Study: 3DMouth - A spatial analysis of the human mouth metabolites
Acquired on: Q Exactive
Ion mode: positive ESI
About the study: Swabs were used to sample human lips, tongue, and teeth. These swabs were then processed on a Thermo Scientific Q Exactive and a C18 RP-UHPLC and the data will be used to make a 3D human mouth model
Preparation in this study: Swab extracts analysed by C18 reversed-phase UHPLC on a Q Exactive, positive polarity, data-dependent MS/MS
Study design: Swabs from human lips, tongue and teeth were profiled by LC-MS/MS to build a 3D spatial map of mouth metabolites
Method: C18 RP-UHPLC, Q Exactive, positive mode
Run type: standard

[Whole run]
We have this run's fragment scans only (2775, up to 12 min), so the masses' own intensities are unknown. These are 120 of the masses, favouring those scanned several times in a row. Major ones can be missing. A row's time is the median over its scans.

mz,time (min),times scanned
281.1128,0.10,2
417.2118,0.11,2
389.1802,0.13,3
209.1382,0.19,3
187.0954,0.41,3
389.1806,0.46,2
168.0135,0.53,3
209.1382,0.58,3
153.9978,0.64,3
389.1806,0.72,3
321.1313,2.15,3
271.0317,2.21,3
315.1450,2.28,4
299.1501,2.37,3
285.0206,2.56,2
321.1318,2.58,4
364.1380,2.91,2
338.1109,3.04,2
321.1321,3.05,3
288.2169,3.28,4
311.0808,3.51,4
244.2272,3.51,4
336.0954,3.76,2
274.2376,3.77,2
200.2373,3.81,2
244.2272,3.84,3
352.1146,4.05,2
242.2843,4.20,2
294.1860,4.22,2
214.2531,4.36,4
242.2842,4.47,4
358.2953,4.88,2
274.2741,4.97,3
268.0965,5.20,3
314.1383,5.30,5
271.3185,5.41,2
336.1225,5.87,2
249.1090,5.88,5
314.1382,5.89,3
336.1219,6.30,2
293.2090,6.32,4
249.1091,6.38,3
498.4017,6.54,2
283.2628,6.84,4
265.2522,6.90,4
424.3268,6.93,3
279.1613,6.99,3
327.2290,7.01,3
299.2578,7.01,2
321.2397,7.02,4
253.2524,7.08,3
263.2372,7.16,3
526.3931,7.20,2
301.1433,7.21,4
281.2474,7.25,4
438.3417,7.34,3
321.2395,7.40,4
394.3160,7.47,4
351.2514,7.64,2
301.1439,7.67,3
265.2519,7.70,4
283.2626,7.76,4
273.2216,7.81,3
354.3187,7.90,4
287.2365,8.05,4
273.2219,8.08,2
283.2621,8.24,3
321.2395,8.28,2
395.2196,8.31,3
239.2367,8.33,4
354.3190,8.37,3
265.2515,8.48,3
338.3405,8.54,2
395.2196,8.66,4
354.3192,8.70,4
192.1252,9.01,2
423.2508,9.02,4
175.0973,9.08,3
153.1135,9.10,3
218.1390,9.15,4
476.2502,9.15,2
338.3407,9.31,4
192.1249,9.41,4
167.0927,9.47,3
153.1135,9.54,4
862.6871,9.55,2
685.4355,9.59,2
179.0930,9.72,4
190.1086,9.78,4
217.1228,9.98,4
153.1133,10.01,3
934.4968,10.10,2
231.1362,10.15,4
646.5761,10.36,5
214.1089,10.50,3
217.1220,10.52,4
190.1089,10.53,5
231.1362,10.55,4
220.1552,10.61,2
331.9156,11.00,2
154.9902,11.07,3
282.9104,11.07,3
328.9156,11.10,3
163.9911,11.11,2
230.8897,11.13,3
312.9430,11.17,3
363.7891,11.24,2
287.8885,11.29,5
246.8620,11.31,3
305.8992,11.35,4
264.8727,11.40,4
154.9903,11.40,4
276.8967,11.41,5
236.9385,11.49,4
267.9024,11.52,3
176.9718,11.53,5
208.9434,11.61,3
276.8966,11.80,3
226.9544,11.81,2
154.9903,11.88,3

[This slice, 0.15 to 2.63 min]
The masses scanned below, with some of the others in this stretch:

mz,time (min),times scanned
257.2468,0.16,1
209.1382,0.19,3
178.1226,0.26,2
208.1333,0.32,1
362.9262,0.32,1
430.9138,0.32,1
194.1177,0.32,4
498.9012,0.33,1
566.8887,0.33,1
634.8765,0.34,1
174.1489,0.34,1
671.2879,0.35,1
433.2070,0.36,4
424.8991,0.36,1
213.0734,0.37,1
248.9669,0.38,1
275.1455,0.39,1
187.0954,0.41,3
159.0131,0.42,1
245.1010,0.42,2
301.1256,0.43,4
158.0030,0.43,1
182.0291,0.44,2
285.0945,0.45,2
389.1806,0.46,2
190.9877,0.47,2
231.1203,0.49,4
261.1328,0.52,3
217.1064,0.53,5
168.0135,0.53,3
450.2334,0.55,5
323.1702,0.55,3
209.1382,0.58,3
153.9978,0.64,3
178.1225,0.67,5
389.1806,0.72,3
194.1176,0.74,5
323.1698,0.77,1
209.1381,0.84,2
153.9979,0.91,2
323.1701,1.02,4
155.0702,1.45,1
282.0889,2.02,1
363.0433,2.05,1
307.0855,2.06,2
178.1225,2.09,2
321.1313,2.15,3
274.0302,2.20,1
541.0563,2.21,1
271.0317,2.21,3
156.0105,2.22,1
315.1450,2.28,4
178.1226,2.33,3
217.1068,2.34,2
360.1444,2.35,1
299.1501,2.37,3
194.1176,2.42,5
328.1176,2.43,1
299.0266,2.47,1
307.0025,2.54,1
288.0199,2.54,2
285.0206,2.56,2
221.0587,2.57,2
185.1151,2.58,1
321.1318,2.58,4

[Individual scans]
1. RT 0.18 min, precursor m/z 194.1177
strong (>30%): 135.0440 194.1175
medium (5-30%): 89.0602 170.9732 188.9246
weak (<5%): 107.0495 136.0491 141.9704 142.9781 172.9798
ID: Composition C11H16NO2+; not identified further. Estimated probability 0.99.
Assigned peaks: 194.1175 = C11H16NO2+ precursor | 135.0440 = C8H7O2+ | 107.0495 = C7H7O+

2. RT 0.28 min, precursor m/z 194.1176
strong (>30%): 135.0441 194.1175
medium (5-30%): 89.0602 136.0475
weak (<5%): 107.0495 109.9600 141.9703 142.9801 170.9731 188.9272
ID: Composition C11H16NO2+; not identified further. Estimated probability 0.99.
Assigned peaks: 194.1175 = C11H16NO2+ precursor | 135.0441 = C8H7O2+ | 107.0495 = C7H7O+

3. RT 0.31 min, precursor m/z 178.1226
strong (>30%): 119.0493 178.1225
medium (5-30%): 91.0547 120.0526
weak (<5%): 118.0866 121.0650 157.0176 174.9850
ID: Composition C11H16NO+; not identified further. Estimated probability 1.00.
Assigned peaks: 178.1225 = C11H16NO+ precursor | 119.0493 = C8H7O+ | 91.0547 = C7H7+

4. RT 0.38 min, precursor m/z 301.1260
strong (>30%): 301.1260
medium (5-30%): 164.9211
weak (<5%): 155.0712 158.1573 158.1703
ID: Best ion formula, uncertain: C12H22NaO7+. This scan alone may not settle the call.

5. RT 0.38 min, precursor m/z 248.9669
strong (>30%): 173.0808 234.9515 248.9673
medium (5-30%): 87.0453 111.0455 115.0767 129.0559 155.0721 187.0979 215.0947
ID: No formula scored well. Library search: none.

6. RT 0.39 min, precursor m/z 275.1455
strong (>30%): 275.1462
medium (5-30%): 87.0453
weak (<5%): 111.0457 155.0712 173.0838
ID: Likely formula C11H24O6 ([M+Na]+, ion C11H24NaO6+). Another ion of the same compound would help confirm this. Estimated probability 0.91.
Assigned peaks: 275.1462 = C11H24NaO6+ precursor | 155.0712 = C8H11O3+ | 111.0457 = C6H7O2+ | 87.0453 = C4H7O2+

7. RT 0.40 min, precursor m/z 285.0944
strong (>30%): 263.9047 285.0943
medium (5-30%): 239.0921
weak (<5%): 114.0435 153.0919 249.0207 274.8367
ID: Best ion formula, uncertain: C11H18NaO7+. Another ion of the same compound would help confirm this.

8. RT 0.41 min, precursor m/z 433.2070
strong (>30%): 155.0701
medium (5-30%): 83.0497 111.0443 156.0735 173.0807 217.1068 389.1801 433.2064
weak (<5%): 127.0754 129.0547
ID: Tentatively 1,4,7,14,17,20-hexaoxacyclohexacosane-8,13,21,26-tetrone, O=C1CCCCC(=O)OCCOCCOC(=O)CCCCC(=O)OCCOCCO1 (C20H32O10, [M+H]+). Estimated probability 0.67. Class: Carboxylic acids and derivatives.
Assigned peaks: 433.2064 = C20H33O10+ precursor | 389.1801 = C18H29O9+ | 217.1068 = C10H17O5+ | 173.0807 = C8H13O4+ | 155.0701 = C8H11O3+ | 129.0547 = C6H9O3+ | 127.0754 = C7H11O2+ | 111.0443 = C6H7O2+ | 83.0497 = C5H7O+
Candidates for C20H32O10 [M+H]+, with the chance of each: 1,4,7,14,17,20-hexaoxacyclohexacosane-8,13,21,26-tetrone, O=C1CCCCC(=O)OCCOCCOC(=O)CCCCC(=O)OCCOCCO1, p=67% | something else, p=33%

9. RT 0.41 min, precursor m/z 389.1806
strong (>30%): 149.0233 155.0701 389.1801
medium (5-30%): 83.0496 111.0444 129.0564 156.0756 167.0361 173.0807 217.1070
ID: Tentatively 1,4,7,14,17-pentaoxacyclotricosane-8,13,18,23-tetrone, O=C1CCCCC(=O)OCCOC(=O)CCCCC(=O)OCCOCCO1 (C18H28O9, [M+H]+). Estimated probability 0.65.
Assigned peaks: 389.1801 = C18H29O9+ precursor | 217.1070 = C10H17O5+ | 173.0807 = C8H13O4+ | 167.0361 = C8H7O4+ | 155.0701 = C8H11O3+ | 149.0233 = C8H5O3+ | 129.0564 = C6H9O3+ | 111.0444 = C6H7O2+ | 83.0496 = C5H7O+
Candidates for C18H28O9 [M+H]+, with the chance of each: 1,4,7,14,17-pentaoxacyclotricosane-8,13,18,23-tetrone, O=C1CCCCC(=O)OCCOC(=O)CCCCC(=O)OCCOCCO1, p=65% | something else, p=35%

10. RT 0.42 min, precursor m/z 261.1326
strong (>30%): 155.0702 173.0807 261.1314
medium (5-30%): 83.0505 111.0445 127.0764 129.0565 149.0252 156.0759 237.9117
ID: Reads as magnesium adduct ion (MgC12H19N3O2+). Estimated probability 0.65.

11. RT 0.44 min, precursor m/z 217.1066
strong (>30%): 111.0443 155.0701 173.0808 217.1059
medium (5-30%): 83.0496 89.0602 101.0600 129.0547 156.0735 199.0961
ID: Composition C10H17O5+; not identified further. Estimated probability 0.99.
Assigned peaks: 217.1059 = C10H17O5+ precursor | 199.0961 = C10H15O4+ | 173.0808 = C8H13O4+ | 155.0701 = C8H11O3+ | 129.0547 = C6H9O3+ | 111.0443 = C6H7O2+ | 101.0600 = C5H9O2+ | 89.0602 = C4H9O2+ | 83.0496 = C5H7O+

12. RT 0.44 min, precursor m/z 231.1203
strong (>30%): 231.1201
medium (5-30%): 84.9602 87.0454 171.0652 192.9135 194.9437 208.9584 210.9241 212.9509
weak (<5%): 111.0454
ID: Best ion formula, uncertain: C9H20NaO5+. This scan alone may not settle the call.

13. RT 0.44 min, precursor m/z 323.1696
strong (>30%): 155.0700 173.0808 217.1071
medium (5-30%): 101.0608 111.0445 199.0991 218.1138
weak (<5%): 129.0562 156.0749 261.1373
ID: Composition C14H27O8+; not identified further. Estimated probability 0.98. Class: Fatty Acyls.
Assigned peaks: 217.1071 = C10H17O5+ | 173.0808 = C8H13O4+ | 155.0700 = C8H11O3+ | 129.0562 = C6H9O3+ | 111.0445 = C6H7O2+ | 101.0608 = C5H9O2+

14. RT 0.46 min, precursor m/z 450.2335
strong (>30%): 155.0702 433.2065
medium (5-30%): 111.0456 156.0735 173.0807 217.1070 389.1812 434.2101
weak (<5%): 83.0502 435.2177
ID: [M+NH4]+ of C20H32O10, probably 1,4,7,14,17,20-hexaoxacyclohexacosane-8,13,21,26-tetrone, O=C1CCCCC(=O)OCCOCCOC(=O)CCCCC(=O)OCCOCCO1. Estimated probability 0.74. Class: Carboxylic acids and derivatives.
Assigned peaks: 433.2065 = C20H33O10+ | 389.1812 = C18H29O9+ | 217.1070 = C10H17O5+ | 173.0807 = C8H13O4+ | 155.0702 = C8H11O3+ | 111.0456 = C6H7O2+
Candidates for C20H32O10 [M+NH4]+, with the chance of each: 1,4,7,14,17,20-hexaoxacyclohexacosane-8,13,21,26-tetrone, O=C1CCCCC(=O)OCCOCCOC(=O)CCCCC(=O)OCCOCCO1, p=74% | something else, p=26%

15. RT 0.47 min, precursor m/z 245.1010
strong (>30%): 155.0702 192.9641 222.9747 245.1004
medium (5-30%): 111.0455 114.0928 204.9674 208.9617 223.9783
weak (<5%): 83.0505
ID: Best ion formula, uncertain: C10H14N4NaO2+. This scan alone may not settle the call.

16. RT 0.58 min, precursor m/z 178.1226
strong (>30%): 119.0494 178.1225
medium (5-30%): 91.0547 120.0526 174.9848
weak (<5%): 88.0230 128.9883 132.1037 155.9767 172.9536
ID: Composition C11H16NO+; not identified further. Estimated probability 1.00.
Assigned peaks: 178.1225 = C11H16NO+ precursor | 119.0494 = C8H7O+ | 91.0547 = C7H7+

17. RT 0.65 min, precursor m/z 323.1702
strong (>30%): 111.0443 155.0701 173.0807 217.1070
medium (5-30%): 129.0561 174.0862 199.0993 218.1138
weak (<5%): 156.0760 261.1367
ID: Composition C14H27O8+; not identified further. Estimated probability 0.98. Class: Fatty Acyls.
Assigned peaks: 261.1367 = C12H21O6+ | 217.1070 = C10H17O5+ | 173.0807 = C8H13O4+ | 155.0701 = C8H11O3+ | 129.0561 = C6H9O3+ | 111.0443 = C6H7O2+

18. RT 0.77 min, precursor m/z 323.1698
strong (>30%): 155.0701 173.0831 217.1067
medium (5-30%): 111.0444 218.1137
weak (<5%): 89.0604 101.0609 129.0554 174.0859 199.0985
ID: Composition C14H27O8+; not identified further. Estimated probability 0.98. Class: Fatty Acyls.
Assigned peaks: 217.1067 = C10H17O5+ | 173.0831 = C8H13O4+ | 155.0701 = C8H11O3+ | 129.0554 = C6H9O3+ | 111.0444 = C6H7O2+ | 101.0609 = C5H9O2+ | 89.0604 = C4H9O2+

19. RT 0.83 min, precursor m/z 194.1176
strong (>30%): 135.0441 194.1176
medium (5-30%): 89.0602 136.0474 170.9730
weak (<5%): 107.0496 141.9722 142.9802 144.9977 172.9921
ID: Composition C11H16NO2+; not identified further. Estimated probability 0.99.
Assigned peaks: 194.1176 = C11H16NO2+ precursor | 135.0441 = C8H7O2+ | 107.0496 = C7H7O+

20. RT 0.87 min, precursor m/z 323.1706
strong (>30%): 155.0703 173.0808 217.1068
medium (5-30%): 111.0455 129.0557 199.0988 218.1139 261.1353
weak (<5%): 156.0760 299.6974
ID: Composition C14H27O8+; not identified further. Estimated probability 0.98. Class: Fatty Acyls.
Assigned peaks: 261.1353 = C12H21O6+ | 217.1068 = C10H17O5+ | 173.0808 = C8H13O4+ | 155.0703 = C8H11O3+ | 129.0557 = C6H9O3+ | 111.0455 = C6H7O2+

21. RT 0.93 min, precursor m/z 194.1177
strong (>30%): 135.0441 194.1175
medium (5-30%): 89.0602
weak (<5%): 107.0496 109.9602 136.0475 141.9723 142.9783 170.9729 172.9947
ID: Composition C11H16NO2+; not identified further. Estimated probability 0.99.
Assigned peaks: 194.1175 = C11H16NO2+ precursor | 135.0441 = C8H7O2+ | 107.0496 = C7H7O+

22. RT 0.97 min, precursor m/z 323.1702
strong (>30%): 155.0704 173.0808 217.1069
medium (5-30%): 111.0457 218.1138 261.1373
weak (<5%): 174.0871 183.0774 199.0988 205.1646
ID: Composition C14H27O8+; not identified further. Estimated probability 0.98. Class: Fatty Acyls.
Assigned peaks: 217.1069 = C10H17O5+ | 173.0808 = C8H13O4+ | 155.0704 = C8H11O3+ | 111.0457 = C6H7O2+

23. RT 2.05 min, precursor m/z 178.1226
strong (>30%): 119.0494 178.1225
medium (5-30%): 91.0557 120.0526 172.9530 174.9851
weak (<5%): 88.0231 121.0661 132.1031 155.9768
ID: Composition C11H16NO+; not identified further. Estimated probability 1.00.
Assigned peaks: 178.1225 = C11H16NO+ precursor | 119.0494 = C8H7O+ | 91.0557 = C7H7+

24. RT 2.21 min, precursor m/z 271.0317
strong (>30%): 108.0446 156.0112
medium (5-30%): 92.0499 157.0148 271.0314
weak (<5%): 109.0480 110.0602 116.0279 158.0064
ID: [M+H]+, C9H10N4O2S2, Cc1nnc(NS(=O)(=O)c2ccc(N)cc2)s1, sulfamethizole [level 2]. Compound class: Benzenoids > Benzene and substituted derivatives.
Assigned peaks: 271.0314 = C9H11N4O2S2+ precursor | 156.0112 = C6H6NO2S+ (*S(=O)(=O)c1ccc(N)cc1) | 116.0279 = C3H6N3S+ | 108.0446 = C6H6NO+ | 92.0499 = C6H6N+ (*c1ccc(N)cc1)

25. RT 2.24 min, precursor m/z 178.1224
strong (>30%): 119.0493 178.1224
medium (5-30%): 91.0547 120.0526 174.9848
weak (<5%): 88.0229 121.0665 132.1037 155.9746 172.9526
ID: Composition C11H16NO+; not identified further. Estimated probability 1.00.
Assigned peaks: 178.1224 = C11H16NO+ precursor | 119.0493 = C8H7O+ | 91.0547 = C7H7+

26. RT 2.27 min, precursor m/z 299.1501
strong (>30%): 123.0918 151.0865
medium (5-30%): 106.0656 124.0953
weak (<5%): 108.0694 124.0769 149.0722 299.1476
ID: The ion is best explained as C16H19N4O2+.
Assigned peaks: 151.0865 = C8H11N2O+ | 123.0918 = C7H11N2+ | 106.0656 = C7H8N+

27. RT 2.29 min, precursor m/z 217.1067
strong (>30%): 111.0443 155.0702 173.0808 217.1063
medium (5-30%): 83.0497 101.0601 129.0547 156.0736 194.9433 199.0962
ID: Composition C10H17O5+; not identified further. Estimated probability 0.99.
Assigned peaks: 217.1063 = C10H17O5+ precursor | 199.0962 = C10H15O4+ | 173.0808 = C8H13O4+ | 155.0702 = C8H11O3+ | 129.0547 = C6H9O3+ | 111.0443 = C6H7O2+ | 101.0601 = C5H9O2+ | 83.0497 = C5H7O+

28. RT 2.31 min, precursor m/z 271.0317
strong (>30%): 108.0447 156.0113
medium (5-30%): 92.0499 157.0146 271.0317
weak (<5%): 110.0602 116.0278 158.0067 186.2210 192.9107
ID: [M+H]+ of sulfamethizole (C9H10N4O2S2); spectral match. Cc1nnc(NS(=O)(=O)c2ccc(N)cc2)s1.
Assigned peaks: 271.0317 = C9H11N4O2S2+ precursor | 156.0113 = C6H6NO2S+ (*S(=O)(=O)c1ccc(N)cc1) | 116.0278 = C3H6N3S+ | 108.0447 = C6H6NO+ | 92.0499 = C6H6N+ (*c1ccc(N)cc1)

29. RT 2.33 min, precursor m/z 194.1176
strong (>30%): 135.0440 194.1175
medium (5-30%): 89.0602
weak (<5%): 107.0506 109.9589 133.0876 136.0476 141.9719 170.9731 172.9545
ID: Composition C11H16NO2+; not identified further. Estimated probability 0.99.
Assigned peaks: 194.1175 = C11H16NO2+ precursor | 135.0440 = C8H7O2+ | 107.0506 = C7H7O+

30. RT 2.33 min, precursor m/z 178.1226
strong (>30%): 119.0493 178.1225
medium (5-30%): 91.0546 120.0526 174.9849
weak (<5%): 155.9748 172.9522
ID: Composition C11H16NO+; not identified further. Estimated probability 1.00.
Assigned peaks: 178.1225 = C11H16NO+ precursor | 119.0493 = C8H7O+ | 91.0546 = C7H7+

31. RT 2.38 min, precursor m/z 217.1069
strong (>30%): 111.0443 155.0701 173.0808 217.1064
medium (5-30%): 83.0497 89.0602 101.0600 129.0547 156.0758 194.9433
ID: Composition C10H17O5+; not identified further. Estimated probability 0.99.
Assigned peaks: 217.1064 = C10H17O5+ precursor | 173.0808 = C8H13O4+ | 155.0701 = C8H11O3+ | 129.0547 = C6H9O3+ | 111.0443 = C6H7O2+ | 101.0600 = C5H9O2+ | 89.0602 = C4H9O2+ | 83.0497 = C5H7O+

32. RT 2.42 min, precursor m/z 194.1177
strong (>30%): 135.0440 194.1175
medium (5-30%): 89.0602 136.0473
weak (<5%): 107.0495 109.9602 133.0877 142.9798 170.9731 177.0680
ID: Composition C11H16NO2+; not identified further. Estimated probability 0.99.
Assigned peaks: 194.1175 = C11H16NO2+ precursor | 135.0440 = C8H7O2+ | 107.0495 = C7H7O+

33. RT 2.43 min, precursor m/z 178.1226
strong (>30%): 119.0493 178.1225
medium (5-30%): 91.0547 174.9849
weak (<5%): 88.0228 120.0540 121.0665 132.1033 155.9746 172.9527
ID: Composition C11H16NO+; not identified further. Estimated probability 1.00.
Assigned peaks: 178.1225 = C11H16NO+ precursor | 121.0665 = C8H9O+ | 119.0493 = C8H7O+ | 91.0547 = C7H7+

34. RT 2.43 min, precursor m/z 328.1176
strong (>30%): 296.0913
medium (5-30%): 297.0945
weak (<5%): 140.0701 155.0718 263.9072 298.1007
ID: Likely formula C18H17NO5 ([M+H]+, ion C18H18NO5+). Estimated probability 0.95.
Assigned peaks: 296.0913 = C17H14NO4+

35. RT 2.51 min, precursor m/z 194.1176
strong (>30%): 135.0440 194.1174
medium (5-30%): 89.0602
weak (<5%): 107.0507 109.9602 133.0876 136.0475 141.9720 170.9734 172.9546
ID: Composition C11H16NO2+; not identified further. Estimated probability 0.99.
Assigned peaks: 194.1174 = C11H16NO2+ precursor | 135.0440 = C8H7O2+ | 107.0507 = C7H7O+

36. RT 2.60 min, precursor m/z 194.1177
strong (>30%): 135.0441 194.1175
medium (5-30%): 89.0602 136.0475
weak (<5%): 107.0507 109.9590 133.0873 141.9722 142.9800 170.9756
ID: Composition C11H16NO2+; not identified further. Estimated probability 0.99.
Assigned peaks: 194.1175 = C11H16NO2+ precursor | 135.0441 = C8H7O2+ | 107.0507 = C7H7O+

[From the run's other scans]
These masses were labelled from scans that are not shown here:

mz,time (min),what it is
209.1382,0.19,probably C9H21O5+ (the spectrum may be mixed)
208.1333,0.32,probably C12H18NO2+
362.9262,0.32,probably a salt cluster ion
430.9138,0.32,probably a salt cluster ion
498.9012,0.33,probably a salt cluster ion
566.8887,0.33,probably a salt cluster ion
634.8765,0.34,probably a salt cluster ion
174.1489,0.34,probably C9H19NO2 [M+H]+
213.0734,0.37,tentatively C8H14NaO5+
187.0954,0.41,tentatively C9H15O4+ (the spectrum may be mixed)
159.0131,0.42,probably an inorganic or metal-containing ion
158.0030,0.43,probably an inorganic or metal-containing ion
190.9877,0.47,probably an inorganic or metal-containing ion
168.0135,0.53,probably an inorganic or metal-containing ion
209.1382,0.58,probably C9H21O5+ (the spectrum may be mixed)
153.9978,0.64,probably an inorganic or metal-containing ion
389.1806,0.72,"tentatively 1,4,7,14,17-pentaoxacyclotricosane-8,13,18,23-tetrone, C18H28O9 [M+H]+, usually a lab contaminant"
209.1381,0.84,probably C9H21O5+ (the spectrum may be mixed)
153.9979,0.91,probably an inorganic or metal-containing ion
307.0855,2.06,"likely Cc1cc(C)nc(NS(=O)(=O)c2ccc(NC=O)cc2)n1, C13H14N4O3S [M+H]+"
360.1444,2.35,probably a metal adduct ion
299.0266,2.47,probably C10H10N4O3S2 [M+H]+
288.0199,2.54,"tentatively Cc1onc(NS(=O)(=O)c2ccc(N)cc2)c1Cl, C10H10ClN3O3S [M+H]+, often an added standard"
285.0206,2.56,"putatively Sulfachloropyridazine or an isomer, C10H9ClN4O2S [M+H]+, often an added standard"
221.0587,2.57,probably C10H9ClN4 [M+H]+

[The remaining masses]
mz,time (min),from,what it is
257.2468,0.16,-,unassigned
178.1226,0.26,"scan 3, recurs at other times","C11H16NO+ (perhaps background, or a peak's tail)"
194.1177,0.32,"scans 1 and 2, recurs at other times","C11H16NO2+ (perhaps background, or a peak's tail)"
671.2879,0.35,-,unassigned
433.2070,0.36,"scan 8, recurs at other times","tentatively 1,4,7,14,17,20-hexaoxacyclohexacosane-8,13,21,26-tetrone, C20H32O10 [M+H]+, usually a lab contaminant (perhaps background, or a peak's tail)"
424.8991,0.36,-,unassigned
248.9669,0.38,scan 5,unassigned
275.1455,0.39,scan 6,probably C11H24O6 [M+Na]+
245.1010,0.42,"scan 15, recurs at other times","tentatively C10H14N4NaO2+ (perhaps background, or a peak's tail)"
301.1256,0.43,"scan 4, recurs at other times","tentatively C12H22NaO7+ (perhaps background, or a peak's tail)"
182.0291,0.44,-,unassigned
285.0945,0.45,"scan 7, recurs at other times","tentatively C11H18NaO7+ (perhaps background, or a peak's tail)"
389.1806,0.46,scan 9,"tentatively 1,4,7,14,17-pentaoxacyclotricosane-8,13,18,23-tetrone, C18H28O9 [M+H]+, usually a lab contaminant"
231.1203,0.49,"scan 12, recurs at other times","tentatively C9H20NaO5+ (perhaps background, or a peak's tail)"
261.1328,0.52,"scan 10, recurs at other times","probably a magnesium adduct ion (perhaps background, or a peak's tail)"
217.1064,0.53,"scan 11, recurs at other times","C10H17O5+ (perhaps background, or a peak's tail)"
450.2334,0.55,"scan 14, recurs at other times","likely 1,4,7,14,17,20-hexaoxacyclohexacosane-8,13,21,26-tetrone, C20H32O10 [M+NH4]+, usually a lab contaminant (perhaps background, or a peak's tail)"
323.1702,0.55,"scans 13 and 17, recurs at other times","C14H27O8+ (perhaps background, or a peak's tail)"
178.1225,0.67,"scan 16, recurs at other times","C11H16NO+ (perhaps background, or a peak's tail)"
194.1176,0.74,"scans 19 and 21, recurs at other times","C11H16NO2+ (perhaps background, or a peak's tail)"
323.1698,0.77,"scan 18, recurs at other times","C14H27O8+ (perhaps background, or a peak's tail)"
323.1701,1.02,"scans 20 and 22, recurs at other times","C14H27O8+ (perhaps background, or a peak's tail)"
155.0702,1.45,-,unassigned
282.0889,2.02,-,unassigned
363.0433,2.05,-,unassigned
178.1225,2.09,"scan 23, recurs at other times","C11H16NO+ (perhaps background, or a peak's tail)"
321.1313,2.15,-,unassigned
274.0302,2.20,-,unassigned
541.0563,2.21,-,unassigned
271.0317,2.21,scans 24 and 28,"putatively sulfamethizole, C9H10N4O2S2 [M+H]+, often an added standard"
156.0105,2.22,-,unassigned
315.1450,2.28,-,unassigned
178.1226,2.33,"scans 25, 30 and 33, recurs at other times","C11H16NO+ (perhaps background, or a peak's tail)"
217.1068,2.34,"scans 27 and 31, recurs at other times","C10H17O5+ (perhaps background, or a peak's tail)"
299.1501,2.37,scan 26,C16H19N4O2+
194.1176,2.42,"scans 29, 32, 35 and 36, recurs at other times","C11H16NO2+ (perhaps background, or a peak's tail)"
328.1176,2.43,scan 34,probably C18H17NO5 [M+H]+
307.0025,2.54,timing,"probably [M+Na]+ of the molecule that gives 285.0206 (putatively Sulfachloropyridazine or an isomer), often an added standard"
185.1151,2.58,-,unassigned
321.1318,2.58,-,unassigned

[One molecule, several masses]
- At 2.56 min, 2 masses probably come from one molecule, putatively Sulfachloropyridazine or an isomer (C10H9ClN4O2S), often an added standard: 285.0206 [M+H]+ and 307.0025 [M+Na]+.